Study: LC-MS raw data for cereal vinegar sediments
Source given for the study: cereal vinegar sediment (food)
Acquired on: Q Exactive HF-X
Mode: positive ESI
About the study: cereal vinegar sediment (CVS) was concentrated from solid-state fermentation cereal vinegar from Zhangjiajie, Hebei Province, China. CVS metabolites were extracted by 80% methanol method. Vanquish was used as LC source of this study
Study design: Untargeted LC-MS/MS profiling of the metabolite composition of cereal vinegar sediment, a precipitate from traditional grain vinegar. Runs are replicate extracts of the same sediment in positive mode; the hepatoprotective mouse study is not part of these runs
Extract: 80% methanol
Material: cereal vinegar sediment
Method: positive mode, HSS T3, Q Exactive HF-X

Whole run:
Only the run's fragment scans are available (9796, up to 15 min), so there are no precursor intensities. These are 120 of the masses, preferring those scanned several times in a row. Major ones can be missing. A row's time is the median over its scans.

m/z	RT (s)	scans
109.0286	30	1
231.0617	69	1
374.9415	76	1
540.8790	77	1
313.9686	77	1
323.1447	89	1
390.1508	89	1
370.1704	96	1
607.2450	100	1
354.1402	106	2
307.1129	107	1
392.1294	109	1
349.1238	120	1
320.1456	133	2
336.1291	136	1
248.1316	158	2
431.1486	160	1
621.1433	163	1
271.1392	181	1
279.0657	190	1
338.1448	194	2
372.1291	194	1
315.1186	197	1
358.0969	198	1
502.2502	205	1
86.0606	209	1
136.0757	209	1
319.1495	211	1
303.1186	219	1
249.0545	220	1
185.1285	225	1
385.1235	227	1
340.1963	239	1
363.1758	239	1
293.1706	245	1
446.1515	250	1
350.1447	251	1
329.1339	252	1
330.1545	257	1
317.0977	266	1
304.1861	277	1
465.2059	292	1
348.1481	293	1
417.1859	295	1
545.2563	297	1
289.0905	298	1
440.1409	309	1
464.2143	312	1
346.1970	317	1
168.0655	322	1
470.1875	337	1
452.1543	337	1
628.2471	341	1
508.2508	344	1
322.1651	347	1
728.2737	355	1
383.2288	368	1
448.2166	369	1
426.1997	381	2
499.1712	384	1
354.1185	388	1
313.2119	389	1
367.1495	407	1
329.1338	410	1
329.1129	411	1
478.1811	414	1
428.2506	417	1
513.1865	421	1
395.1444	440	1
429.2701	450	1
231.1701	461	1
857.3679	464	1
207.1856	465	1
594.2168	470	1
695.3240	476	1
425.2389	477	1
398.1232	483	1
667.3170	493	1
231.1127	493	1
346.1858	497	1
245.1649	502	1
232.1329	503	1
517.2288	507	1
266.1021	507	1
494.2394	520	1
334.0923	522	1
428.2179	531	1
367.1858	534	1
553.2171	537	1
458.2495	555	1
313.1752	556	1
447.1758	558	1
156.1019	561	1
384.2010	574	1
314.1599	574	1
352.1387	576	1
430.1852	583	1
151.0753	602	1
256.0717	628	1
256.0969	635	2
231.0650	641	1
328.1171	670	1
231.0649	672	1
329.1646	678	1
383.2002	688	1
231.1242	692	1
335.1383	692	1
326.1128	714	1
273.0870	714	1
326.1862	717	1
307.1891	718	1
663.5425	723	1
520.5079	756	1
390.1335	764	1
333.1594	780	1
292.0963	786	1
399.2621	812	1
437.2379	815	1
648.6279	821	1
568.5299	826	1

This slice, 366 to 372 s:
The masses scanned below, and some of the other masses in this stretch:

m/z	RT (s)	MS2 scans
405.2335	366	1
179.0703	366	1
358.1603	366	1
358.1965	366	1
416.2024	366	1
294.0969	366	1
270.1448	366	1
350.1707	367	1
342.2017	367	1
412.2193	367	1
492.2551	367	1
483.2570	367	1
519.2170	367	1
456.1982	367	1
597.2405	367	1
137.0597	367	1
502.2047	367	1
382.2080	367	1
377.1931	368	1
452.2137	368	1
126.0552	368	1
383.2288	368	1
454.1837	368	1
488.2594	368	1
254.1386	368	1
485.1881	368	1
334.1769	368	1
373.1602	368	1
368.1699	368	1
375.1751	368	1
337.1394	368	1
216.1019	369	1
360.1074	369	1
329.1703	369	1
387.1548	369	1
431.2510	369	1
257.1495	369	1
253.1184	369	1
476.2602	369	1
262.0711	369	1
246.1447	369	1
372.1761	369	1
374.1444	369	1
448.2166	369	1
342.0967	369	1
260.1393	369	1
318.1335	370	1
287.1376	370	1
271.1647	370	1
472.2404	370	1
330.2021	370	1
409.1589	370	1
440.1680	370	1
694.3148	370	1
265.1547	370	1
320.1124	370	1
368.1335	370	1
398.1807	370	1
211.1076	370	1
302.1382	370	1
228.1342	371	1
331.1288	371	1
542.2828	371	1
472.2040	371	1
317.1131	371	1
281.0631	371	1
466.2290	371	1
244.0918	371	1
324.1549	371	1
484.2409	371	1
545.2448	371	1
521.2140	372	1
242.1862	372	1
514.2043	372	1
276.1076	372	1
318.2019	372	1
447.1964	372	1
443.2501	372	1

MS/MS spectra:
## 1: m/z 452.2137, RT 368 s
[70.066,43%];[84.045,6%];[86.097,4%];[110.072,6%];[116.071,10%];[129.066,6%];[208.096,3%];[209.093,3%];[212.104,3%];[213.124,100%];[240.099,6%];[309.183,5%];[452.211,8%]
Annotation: Likely formula C20H29N5O7 ([M+H]+, ion C20H30N5O7+). Likely class: Polypeptides.
Annotated peaks:
  70.066 C4H8N+
  84.045 C4H6NO+
  110.072 C5H8N3+
  116.071 C5H10NO2+
  129.066 C5H9N2O2+
  213.124 C10H17N2O3+
  240.099 C10H14N3O4+
  309.183 C16H25N2O4+
  452.211 precursor
Candidates for C20H29N5O7 [M+H]+, with the chance of each:
  NC(=O)CCC(NC(=O)C1CCC(=O)N1)C(=O)N1CCCC1C(=O)N1CCCC1C(=O)O (in silico) 21%
  none of these 79%

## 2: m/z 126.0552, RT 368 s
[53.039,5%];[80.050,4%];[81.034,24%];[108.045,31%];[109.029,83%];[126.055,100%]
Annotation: The ion is C6H8NO2+.
Annotated peaks:
  53.039 C4H5+ (C2H3NO2 lost)
  80.050 C5H6N+ (CH2O2 lost)
  81.034 C5H5O+ (CH3NO lost)
  108.045 C6H6NO+ (H2O lost)
  109.029 C6H5O2+ (NH3 lost)
  126.055 precursor

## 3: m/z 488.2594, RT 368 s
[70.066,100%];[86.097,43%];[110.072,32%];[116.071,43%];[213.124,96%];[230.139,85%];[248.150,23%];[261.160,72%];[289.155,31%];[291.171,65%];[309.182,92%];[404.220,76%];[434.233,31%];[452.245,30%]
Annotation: Likely formula C22H37N3O9 ([M+H]+, ion C22H38N3O9+). A better scan would help confirm this.
Annotated peaks:
  70.066 C4H8N+
  86.097 C5H12N+
  110.072 C5H8N3+
  116.071 C5H10NO2+
  213.124 C10H17N2O3+
  230.139 C11H20NO4+
  248.150 C11H22NO5+
  261.160 C15H21N2O2+
  291.171 C16H23N2O3+
  309.182 C16H25N2O4+
  404.220 C21H30N3O5+

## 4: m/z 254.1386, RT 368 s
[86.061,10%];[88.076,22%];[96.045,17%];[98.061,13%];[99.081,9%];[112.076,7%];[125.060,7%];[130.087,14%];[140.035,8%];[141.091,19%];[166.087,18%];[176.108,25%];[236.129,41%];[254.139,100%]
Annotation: Likely formula C13H19NO4 ([M+H]+, ion C13H20NO4+).
Annotated peaks:
  86.061 C4H8NO+
  88.076 C4H10NO+
  96.045 C5H6NO+
  98.061 C5H8NO+
  99.081 C6H11O+
  112.076 C6H10NO+
  125.060 C7H9O2+
  130.087 C6H12NO2+
  140.035 C6H6NO3+
  141.091 C8H13O2+
  166.087 C9H12NO2+ (C4H8O2 lost)
  176.108 C11H14NO+ (C2H6O3 lost)
  236.129 C13H18NO3+ (H2O lost)
  254.139 precursor

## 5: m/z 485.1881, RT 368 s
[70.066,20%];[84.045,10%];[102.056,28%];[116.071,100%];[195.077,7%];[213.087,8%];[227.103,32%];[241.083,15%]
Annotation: Ion formula probably C20H29N4O10+.
Annotated peaks:
  70.066 C4H8N+
  84.045 C4H6NO+
  102.056 C4H8NO2+
  116.071 C5H10NO2+
  195.077 C9H11N2O3+
  213.087 C9H13N2O4+
  227.103 C10H15N2O4+
  241.083 C10H13N2O5+

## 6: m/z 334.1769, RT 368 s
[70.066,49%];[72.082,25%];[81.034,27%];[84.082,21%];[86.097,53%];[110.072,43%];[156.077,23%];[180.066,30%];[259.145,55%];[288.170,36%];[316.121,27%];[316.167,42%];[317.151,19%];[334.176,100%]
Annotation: Likely formula C17H23N3O4 ([M+H]+, ion C17H24N3O4+).
Annotated peaks:
  70.066 C4H8N+
  72.082 C4H10N+
  81.034 C5H5O+
  84.082 C5H10N+
  86.097 C5H12N+
  110.072 C5H8N3+
  156.077 C6H10N3O2+
  180.066 C9H10NO3+
  259.145 C15H19N2O2+ (C2H5NO2 lost)
  316.167 C17H22N3O3+ (H2O lost)
  317.151 C17H21N2O4+ (NH3 lost)
  334.176 precursor

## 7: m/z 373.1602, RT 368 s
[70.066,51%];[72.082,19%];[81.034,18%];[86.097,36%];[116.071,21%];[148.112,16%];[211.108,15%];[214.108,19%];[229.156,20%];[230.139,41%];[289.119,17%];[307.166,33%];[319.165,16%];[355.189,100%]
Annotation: Ion formula probably C16H25N2O8+. This ion alone may not settle the call.
Annotated peaks:
  70.066 C4H8N+
  72.082 C4H10N+
  81.034 C5H5O+
  86.097 C5H12N+
  116.071 C5H10NO2+
  148.112 C10H14N+
  211.108 C10H15N2O3+
  214.108 C10H16NO4+
  229.156 C11H21N2O3+
  230.139 C11H20NO4+
  289.119 C15H17N2O4+

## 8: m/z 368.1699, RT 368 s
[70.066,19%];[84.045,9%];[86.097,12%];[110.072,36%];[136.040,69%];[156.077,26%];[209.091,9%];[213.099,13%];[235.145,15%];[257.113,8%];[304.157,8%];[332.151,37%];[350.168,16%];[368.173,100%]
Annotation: Precursor loses 2 H2O to 332.151. By mass alone: 156.077 C6H10N3O2+, 110.072 C5H8N3+, 86.097 C5H12N+, 84.045 C4H6NO+, 70.066 C4H8N+. Often a marker: 110.072 (histidine immonium), 86.097 (leucine or isoleucine immonium), 70.066 (proline immonium); isomers are possible. Formula: undetermined. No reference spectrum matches.

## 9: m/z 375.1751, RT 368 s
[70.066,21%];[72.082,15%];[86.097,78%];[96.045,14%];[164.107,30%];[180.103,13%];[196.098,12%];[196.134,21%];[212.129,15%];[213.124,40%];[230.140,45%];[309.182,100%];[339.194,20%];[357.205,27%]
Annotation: Ion formula probably C16H27N2O8+. This ion alone may not settle the call.
Annotated peaks:
  70.066 C4H8N+
  72.082 C4H10N+
  86.097 C5H12N+
  96.045 C5H6NO+
  164.107 C10H14NO+
  180.103 C10H14NO2+
  196.098 C10H14NO3+
  196.134 C11H18NO2+
  212.129 C11H18NO3+
  213.124 C10H17N2O3+
  230.140 C11H20NO4+

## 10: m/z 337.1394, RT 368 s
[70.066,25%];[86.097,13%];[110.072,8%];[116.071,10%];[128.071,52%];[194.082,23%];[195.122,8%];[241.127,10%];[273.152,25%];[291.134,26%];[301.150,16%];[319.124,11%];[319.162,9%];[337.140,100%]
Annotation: Likely formula C16H20N2O6 ([M+H]+, ion C16H21N2O6+).
Annotated peaks:
  70.066 C4H8N+
  86.097 C5H12N+
  116.071 C5H10NO2+
  128.071 C6H10NO2+
  194.082 C10H12NO3+
  337.140 precursor

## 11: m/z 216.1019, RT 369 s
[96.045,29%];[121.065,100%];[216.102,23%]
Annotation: The ion is C13H14NO2+.
Annotated peaks:
  96.045 C5H6NO+
  121.065 C8H9O+ (C5H5NO lost)
  216.102 precursor

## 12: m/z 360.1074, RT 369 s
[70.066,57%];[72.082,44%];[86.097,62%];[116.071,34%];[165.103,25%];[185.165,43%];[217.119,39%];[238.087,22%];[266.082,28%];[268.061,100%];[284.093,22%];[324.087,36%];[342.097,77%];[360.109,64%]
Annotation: Ion formula probably C18H18NO7+. This ion alone may not settle the call.
Annotated peaks:
  70.066 C4H8N+
  72.082 C4H10N+
  116.071 C5H10NO2+
  238.087 C15H12NO2+
  266.082 C16H12NO3+ (C2H6O4 lost)
  268.061 C15H10NO4+ (C3H8O3 lost)
  284.093 C16H14NO4+ (C2H4O3 lost)
  324.087 C18H14NO5+ (2 H2O lost)
  360.109 precursor

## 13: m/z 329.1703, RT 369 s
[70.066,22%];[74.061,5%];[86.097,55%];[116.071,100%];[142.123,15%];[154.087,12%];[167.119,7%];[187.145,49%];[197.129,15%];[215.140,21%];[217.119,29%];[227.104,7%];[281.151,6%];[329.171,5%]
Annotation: Likely formula C15H24N2O6 ([M+H]+, ion C15H25N2O6+). Likely class: Carboxylic acids and derivatives.
Annotated peaks:
  70.066 C4H8N+
  74.061 C3H8NO+
  86.097 C5H12N+
  116.071 C5H10NO2+
  142.123 C8H16NO+
  154.087 C8H12NO2+
  167.119 C9H15N2O+
  187.145 C9H19N2O2+
  197.129 C10H17N2O2+
  215.140 C10H19N2O3+
  217.119 C9H17N2O4+
  227.104 C10H15N2O4+
  281.151 C14H21N2O4+ (CH4O2 lost)
  329.171 precursor

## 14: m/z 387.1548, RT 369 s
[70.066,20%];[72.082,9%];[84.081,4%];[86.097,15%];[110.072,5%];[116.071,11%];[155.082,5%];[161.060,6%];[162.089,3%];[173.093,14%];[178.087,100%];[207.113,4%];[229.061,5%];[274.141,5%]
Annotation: By mass alone: 173.093 C7H13N2O3+, 116.071 C5H10NO2+, 110.072 C5H8N3+, 86.097 C5H12N+, 72.082 C4H10N+, 70.066 C4H8N+. Often a marker: 70.066 (proline immonium); isomers are possible. Formula: undetermined. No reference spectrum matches.

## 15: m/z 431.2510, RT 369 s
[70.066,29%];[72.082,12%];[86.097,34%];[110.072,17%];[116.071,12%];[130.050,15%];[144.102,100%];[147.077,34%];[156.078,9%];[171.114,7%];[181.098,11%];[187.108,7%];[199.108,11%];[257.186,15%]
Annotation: By mass alone: 171.114 C8H15N2O2+, 156.078 C6H10N3O2+, 147.077 C5H11N2O3+, 144.102 C7H14NO2+, 130.050 C5H8NO3+, 116.071 C5H10NO2+, 110.072 C5H8N3+, 86.097 C5H12N+, 72.082 C4H10N+, 70.066 C4H8N+. Often a marker: 110.072 (histidine immonium), 86.097 (leucine or isoleucine immonium), 70.066 (proline immonium); isomers are possible. Formula: undetermined. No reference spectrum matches.

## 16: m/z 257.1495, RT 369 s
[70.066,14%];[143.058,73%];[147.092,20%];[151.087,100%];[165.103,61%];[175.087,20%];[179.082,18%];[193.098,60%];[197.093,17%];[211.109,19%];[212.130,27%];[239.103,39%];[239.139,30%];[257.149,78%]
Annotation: The ion is C12H21N2O4+. Possibly formed in the source.
Annotated peaks:
  70.066 C4H8N+
  147.092 C9H11N2+
  151.087 C8H11N2O+
  165.103 C9H13N2O+ (C3H8O3 lost)
  175.087 C10H11N2O+
  179.082 C9H11N2O2+
  193.098 C10H13N2O2+
  197.093 C9H13N2O3+ (C3H8O lost)
  211.109 C10H15N2O3+ (C2H6O lost)
  212.130 C11H18NO3+ (CH3NO lost)
  257.149 precursor

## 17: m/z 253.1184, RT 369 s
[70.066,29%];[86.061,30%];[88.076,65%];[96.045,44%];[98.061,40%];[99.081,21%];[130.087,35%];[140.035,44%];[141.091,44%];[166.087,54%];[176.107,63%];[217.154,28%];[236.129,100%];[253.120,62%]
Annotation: Ion formula probably C12H17N2O4+.
Annotated peaks:
  70.066 C4H8N+
  86.061 C4H8NO+
  88.076 C4H10NO+
  96.045 C5H6NO+
  98.061 C5H8NO+
  99.081 C6H11O+
  130.087 C6H12NO2+
  140.035 C6H6NO3+
  141.091 C8H13O2+
  166.087 C9H12NO2+ (C3H5NO2 lost)
  176.107 C11H14NO+ (CH3NO3 lost)
  253.120 precursor

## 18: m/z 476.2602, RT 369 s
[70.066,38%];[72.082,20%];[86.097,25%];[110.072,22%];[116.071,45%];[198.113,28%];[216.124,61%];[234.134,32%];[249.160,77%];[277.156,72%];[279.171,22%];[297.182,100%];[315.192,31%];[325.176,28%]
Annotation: Likely formula C21H37N3O9 ([M+H]+, ion C21H38N3O9+). A better scan would help confirm this.
Annotated peaks:
  70.066 C4H8N+
  72.082 C4H10N+
  86.097 C5H12N+
  110.072 C5H8N3+
  116.071 C5H10NO2+
  198.113 C10H16NO3+
  216.124 C10H18NO4+
  234.134 C10H20NO5+
  249.160 C14H21N2O2+
  279.171 C15H23N2O3+
  297.182 C15H25N2O4+
  315.192 C15H27N2O5+
  325.176 C16H25N2O5+

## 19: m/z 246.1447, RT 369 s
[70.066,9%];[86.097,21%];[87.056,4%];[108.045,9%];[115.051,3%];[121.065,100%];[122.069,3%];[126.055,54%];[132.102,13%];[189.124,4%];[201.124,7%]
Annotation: Likely formula C10H19N3O4 ([M+H]+, ion C10H20N3O4+).
Annotated peaks:
  70.066 C4H8N+
  86.097 C5H12N+
  108.045 C6H6NO+
  121.065 C8H9O+
  126.055 C6H8NO2+
  132.102 C6H14NO2+
  201.124 C9H17N2O3+ (CH3NO lost)

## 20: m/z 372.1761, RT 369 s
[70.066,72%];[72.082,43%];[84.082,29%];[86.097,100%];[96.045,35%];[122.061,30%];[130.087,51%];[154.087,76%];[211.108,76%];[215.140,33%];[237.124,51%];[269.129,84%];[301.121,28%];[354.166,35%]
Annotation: Level 4: C16H25N3O7 | [M+H]+.
Annotated peaks:
  70.066 C4H8N+
  72.082 C4H10N+
  84.082 C5H10N+
  86.097 C5H12N+
  96.045 C5H6NO+
  122.061 C7H8NO+
  130.087 C6H12NO2+
  154.087 C8H12NO2+
  211.108 C10H15N2O3+
  215.140 C10H19N2O3+
  237.124 C12H17N2O3+
  301.121 C16H17N2O4+
  354.166 C16H24N3O6+ (H2O lost)

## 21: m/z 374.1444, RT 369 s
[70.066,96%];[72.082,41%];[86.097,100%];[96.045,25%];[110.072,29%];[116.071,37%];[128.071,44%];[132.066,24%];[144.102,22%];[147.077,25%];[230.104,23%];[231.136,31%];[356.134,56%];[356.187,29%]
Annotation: By mass alone: 147.077 C5H11N2O3+, 144.102 C7H14NO2+, 132.066 C5H10NO3+, 128.071 C6H10NO2+, 116.071 C5H10NO2+, 110.072 C5H8N3+, 96.045 C5H6NO+, 86.097 C5H12N+, 72.082 C4H10N+, 70.066 C4H8N+. Often a marker: 110.072 (histidine immonium), 86.097 (leucine or isoleucine immonium), 70.066 (proline immonium); isomers are possible. Formula: undetermined. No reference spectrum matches.

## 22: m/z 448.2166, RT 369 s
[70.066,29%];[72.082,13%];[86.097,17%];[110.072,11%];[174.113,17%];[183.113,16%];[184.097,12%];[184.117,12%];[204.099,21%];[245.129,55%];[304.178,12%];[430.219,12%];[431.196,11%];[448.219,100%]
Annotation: By mass alone: 110.072 C5H8N3+, 86.097 C5H12N+, 72.082 C4H10N+, 70.066 C4H8N+. Often a marker: 110.072 (histidine immonium), 86.097 (leucine or isoleucine immonium), 70.066 (proline immonium); isomers are possible. Formula: undetermined. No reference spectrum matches.

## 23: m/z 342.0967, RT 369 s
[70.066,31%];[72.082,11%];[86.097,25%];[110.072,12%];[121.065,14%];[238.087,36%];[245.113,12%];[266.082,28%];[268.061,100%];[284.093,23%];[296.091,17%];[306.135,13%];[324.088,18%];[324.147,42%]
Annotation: Likely formula C18H15NO6 ([M+H]+, ion C18H16NO6+).
Annotated peaks:
  70.066 C4H8N+
  121.065 C8H9O+
  238.087 C15H12NO2+
  266.082 C16H12NO3+ (C2H4O3 lost)
  268.061 C15H10NO4+ (C3H6O2 lost)
  284.093 C16H14NO4+ (C2H2O2 lost)
  324.088 C18H14NO5+ (H2O lost)

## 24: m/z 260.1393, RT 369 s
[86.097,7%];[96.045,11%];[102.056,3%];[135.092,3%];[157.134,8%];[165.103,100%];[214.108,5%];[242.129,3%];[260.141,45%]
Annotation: Likely formula C14H17N3O2 ([M+H]+, ion C14H18N3O2+).
Annotated peaks:
  86.097 C5H12N+
  96.045 C5H6NO+
  165.103 C9H13N2O+ (C5H5NO lost)
  260.141 precursor

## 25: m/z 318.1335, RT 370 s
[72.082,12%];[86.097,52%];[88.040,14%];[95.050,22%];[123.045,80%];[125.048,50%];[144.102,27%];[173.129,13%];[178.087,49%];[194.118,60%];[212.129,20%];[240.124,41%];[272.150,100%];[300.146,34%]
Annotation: Ion formula probably C17H20NO5+. This spectrum alone may not be enough to confirm it.
Annotated peaks:
  72.082 C4H10N+
  86.097 C5H12N+
  88.040 C3H6NO2+
  95.050 C6H7O+
  123.045 C7H7O2+
  125.048 C6H7NO2+•
  144.102 C7H14NO2+
  178.087 C10H12NO2+
  194.118 C11H16NO2+
Candidates for C17H19NO5 [M+H]+, with the chance of each:
  CC(C)C(NC(=O)C=CC=Cc1ccc2c(c1)OCO2)C(=O)O 14%
  CC(CCNC(=O)C=CC=Cc1ccc2c(c1)OCO2)C(=O)O (in silico) 4%
  none of these 82%

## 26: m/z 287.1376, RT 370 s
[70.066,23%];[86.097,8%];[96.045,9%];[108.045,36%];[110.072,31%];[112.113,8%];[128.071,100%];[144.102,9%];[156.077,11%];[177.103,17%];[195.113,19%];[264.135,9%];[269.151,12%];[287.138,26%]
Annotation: Ion formula probably C14H20N2NaO3+. This spectrum alone may not be enough to confirm it.
Annotated peaks:
  70.066 C4H8N+
  86.097 C5H12N+
  96.045 C5H6NO+
  108.045 C6H6NO+
  112.113 C7H14N+
  128.071 C6H10NO2+
  144.102 C7H14NO2+
  177.103 C10H13N2O+
  195.113 C10H15N2O2+ (C4H5NaO lost)
  287.138 precursor

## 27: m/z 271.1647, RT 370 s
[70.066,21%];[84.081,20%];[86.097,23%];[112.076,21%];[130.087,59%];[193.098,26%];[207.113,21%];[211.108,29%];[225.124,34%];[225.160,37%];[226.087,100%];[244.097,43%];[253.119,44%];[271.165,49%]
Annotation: Likely formula C13H22N2O4 ([M+H]+, ion C13H23N2O4+).
Annotated peaks:
  70.066 C4H8N+
  84.081 C5H10N+
  86.097 C5H12N+
  112.076 C6H10NO+
  130.087 C6H12NO2+
  193.098 C10H13N2O2+
  207.113 C11H15N2O2+
  211.108 C10H15N2O3+ (C3H8O lost)
  225.124 C11H17N2O3+ (C2H6O lost)
  225.160 C12H21N2O2+ (CH2O2 lost)
  271.165 precursor

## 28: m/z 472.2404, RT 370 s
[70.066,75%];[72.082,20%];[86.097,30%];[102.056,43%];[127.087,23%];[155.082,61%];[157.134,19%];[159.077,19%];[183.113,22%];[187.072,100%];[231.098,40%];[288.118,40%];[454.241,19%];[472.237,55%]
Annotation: By mass alone: 159.077 C6H11N2O3+, 157.134 C8H17N2O+, 155.082 C7H11N2O2+, 127.087 C6H11N2O+, 102.056 C4H8NO2+, 86.097 C5H12N+, 72.082 C4H10N+, 70.066 C4H8N+. Often a marker: 86.097 (leucine or isoleucine immonium), 70.066 (proline immonium); isomers are possible. Formula: undetermined. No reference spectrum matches.

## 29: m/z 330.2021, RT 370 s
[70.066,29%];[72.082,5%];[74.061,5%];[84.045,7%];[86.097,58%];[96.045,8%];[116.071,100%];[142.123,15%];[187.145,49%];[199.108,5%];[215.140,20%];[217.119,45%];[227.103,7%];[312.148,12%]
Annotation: The ion is C15H28N3O5+. Likely class: Carboxylic acids and derivatives. Possibly formed in the source.
Annotated peaks:
  70.066 C4H8N+
  72.082 C4H10N+
  74.061 C3H8NO+
  84.045 C4H6NO+
  86.097 C5H12N+
  96.045 C5H6NO+
  116.071 C5H10NO2+
  142.123 C8H16NO+
  187.145 C9H19N2O2+
  199.108 C9H15N2O3+
  215.140 C10H19N2O3+
  217.119 C9H17N2O4+
  227.103 C10H15N2O4+

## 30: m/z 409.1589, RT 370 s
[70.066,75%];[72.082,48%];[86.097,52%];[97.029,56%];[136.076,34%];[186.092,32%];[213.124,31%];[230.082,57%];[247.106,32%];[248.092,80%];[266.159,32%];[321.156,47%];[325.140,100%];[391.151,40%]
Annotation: Precursor loses H2O to 391.151. Ranked ion formulas (unconfirmed): C20H26FN2O4S+, score 0.77; C19H25N2O8+, score 0.17. The first would be C20H25FN2O4S as [M+H]+. If C20H26FN2O4S+: assigned ions: 391.151 C20H24FN2O3S+, 266.159 C15H24NOS+, 230.082 C13H12NO3+, 213.124 C10H17N2O3+, 186.092 C12H12NO+, 136.076 C8H10NO+, 86.097 C5H12N+, 72.082 C4H10N+, 70.066 C4H8N+. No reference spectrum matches.

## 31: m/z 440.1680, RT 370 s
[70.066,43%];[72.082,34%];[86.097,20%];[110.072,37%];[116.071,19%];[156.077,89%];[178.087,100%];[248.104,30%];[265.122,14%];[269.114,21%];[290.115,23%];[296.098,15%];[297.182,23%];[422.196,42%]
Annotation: By mass alone: 156.077 C6H10N3O2+, 116.071 C5H10NO2+, 110.072 C5H8N3+, 86.097 C5H12N+, 72.082 C4H10N+, 70.066 C4H8N+. Often a marker: 110.072 (histidine immonium), 86.097 (leucine or isoleucine immonium), 70.066 (proline immonium); isomers are possible. Formula: undetermined. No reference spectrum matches.

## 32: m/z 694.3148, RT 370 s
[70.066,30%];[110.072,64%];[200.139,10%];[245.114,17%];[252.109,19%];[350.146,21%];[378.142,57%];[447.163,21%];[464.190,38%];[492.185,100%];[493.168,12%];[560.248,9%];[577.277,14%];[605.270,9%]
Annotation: By mass alone: 110.072 C5H8N3+, 70.066 C4H8N+. Often a marker: 110.072 (histidine immonium), 70.066 (proline immonium); isomers are possible. Formula: undetermined. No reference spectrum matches.

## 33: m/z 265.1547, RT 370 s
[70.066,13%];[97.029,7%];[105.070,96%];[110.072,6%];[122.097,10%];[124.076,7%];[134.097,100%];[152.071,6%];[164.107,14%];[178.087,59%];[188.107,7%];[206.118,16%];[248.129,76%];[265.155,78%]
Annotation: The ion is C14H21N2O3+. Possibly formed in the source.
Annotated peaks:
  70.066 C4H8N+
  97.029 C5H5O2+
  105.070 C8H9+
  122.097 C8H12N+
  124.076 C7H10NO+
  134.097 C9H12N+
  152.071 C8H10NO2+
  164.107 C10H14NO+
  178.087 C10H12NO2+ (C4H9NO lost)
  188.107 C12H14NO+ (C2H7NO2 lost)
  206.118 C12H16NO2+ (C2H5NO lost)
  248.129 C14H18NO3+ (NH3 lost)
  265.155 precursor

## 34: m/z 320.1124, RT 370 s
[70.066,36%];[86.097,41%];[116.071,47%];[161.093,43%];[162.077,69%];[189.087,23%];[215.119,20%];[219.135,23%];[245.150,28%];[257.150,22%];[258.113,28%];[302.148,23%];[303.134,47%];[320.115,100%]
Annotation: Ion formula probably C16H18NO6+.
Annotated peaks:
  70.066 C4H8N+
  86.097 C5H12N+
  116.071 C5H10NO2+
  162.077 C6H12NO4+
  258.113 C15H16NO3+ (CH2O3 lost)
  320.115 precursor

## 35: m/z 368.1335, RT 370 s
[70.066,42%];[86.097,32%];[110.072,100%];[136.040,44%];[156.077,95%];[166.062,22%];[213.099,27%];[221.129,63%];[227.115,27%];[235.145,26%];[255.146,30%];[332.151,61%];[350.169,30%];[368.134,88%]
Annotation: Precursor loses C2H8NO4P to 227.115. By mass alone: 156.077 C6H10N3O2+, 110.072 C5H8N3+, 86.097 C5H12N+, 70.066 C4H8N+. Often a marker: 110.072 (histidine immonium), 86.097 (leucine or isoleucine immonium), 70.066 (proline immonium); isomers are possible. Formula: undetermined. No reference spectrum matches.

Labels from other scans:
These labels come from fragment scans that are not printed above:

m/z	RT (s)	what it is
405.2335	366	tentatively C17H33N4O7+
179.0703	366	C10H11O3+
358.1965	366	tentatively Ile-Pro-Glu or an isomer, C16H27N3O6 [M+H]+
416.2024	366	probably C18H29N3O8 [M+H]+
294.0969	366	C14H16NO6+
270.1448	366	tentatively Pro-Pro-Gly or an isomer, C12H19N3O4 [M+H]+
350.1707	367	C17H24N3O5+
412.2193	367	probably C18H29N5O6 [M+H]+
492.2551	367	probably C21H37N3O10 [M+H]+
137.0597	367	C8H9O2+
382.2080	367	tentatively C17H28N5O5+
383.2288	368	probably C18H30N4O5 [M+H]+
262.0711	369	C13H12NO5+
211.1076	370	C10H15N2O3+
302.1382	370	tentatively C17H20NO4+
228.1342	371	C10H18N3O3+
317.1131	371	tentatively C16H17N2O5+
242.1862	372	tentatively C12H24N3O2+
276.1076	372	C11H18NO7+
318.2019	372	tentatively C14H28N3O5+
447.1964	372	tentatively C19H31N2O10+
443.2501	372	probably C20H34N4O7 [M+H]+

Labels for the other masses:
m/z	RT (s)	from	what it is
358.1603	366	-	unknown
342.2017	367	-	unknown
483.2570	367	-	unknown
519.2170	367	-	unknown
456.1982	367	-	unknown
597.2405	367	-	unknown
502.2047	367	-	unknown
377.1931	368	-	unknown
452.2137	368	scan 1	probably C20H29N5O7 [M+H]+
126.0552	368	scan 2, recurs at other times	C6H8NO2+ (perhaps background, or a peak's tail)
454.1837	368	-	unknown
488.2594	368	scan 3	probably C22H37N3O9 [M+H]+
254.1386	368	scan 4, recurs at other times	probably C13H19NO4 [M+H]+ (perhaps background, or a peak's tail)
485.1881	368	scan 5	tentatively C20H29N4O10+
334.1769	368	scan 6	probably C17H23N3O4 [M+H]+
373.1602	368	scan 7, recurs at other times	tentatively C16H25N2O8+ (perhaps background, or a peak's tail)
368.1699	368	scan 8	unknown
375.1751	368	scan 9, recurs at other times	tentatively C16H27N2O8+ (perhaps background, or a peak's tail)
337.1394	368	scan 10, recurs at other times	probably C16H20N2O6 [M+H]+ (perhaps background, or a peak's tail)
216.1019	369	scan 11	C13H14NO2+
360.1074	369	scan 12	tentatively C18H18NO7+
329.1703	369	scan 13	probably C15H24N2O6 [M+H]+
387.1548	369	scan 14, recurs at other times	unknown (perhaps background, or a peak's tail)
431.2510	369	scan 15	unknown
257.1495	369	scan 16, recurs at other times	C12H21N2O4+ (perhaps background, or a peak's tail)
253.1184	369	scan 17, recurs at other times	tentatively C12H17N2O4+ (perhaps background, or a peak's tail)
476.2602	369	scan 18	probably C21H37N3O9 [M+H]+
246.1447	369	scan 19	probably C10H19N3O4 [M+H]+
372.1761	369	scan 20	probably C16H25N3O7 [M+H]+
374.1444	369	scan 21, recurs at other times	unknown (perhaps background, or a peak's tail)
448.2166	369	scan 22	unknown
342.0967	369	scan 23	probably C18H15NO6 [M+H]+
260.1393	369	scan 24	probably C14H17N3O2 [M+H]+
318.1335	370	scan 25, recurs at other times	tentatively C17H20NO5+ (perhaps background, or a peak's tail)
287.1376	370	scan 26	tentatively C14H20N2NaO3+
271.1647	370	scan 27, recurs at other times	probably C13H22N2O4 [M+H]+ (perhaps background, or a peak's tail)
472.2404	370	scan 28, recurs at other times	unknown (perhaps background, or a peak's tail)
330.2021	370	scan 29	C15H28N3O5+
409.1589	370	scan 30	unknown
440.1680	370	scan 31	unknown
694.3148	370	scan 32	unknown
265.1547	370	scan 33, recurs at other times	C14H21N2O3+ (perhaps background, or a peak's tail)
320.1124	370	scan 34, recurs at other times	tentatively C16H18NO6+ (perhaps background, or a peak's tail)
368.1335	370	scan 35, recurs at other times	unknown (perhaps background, or a peak's tail)
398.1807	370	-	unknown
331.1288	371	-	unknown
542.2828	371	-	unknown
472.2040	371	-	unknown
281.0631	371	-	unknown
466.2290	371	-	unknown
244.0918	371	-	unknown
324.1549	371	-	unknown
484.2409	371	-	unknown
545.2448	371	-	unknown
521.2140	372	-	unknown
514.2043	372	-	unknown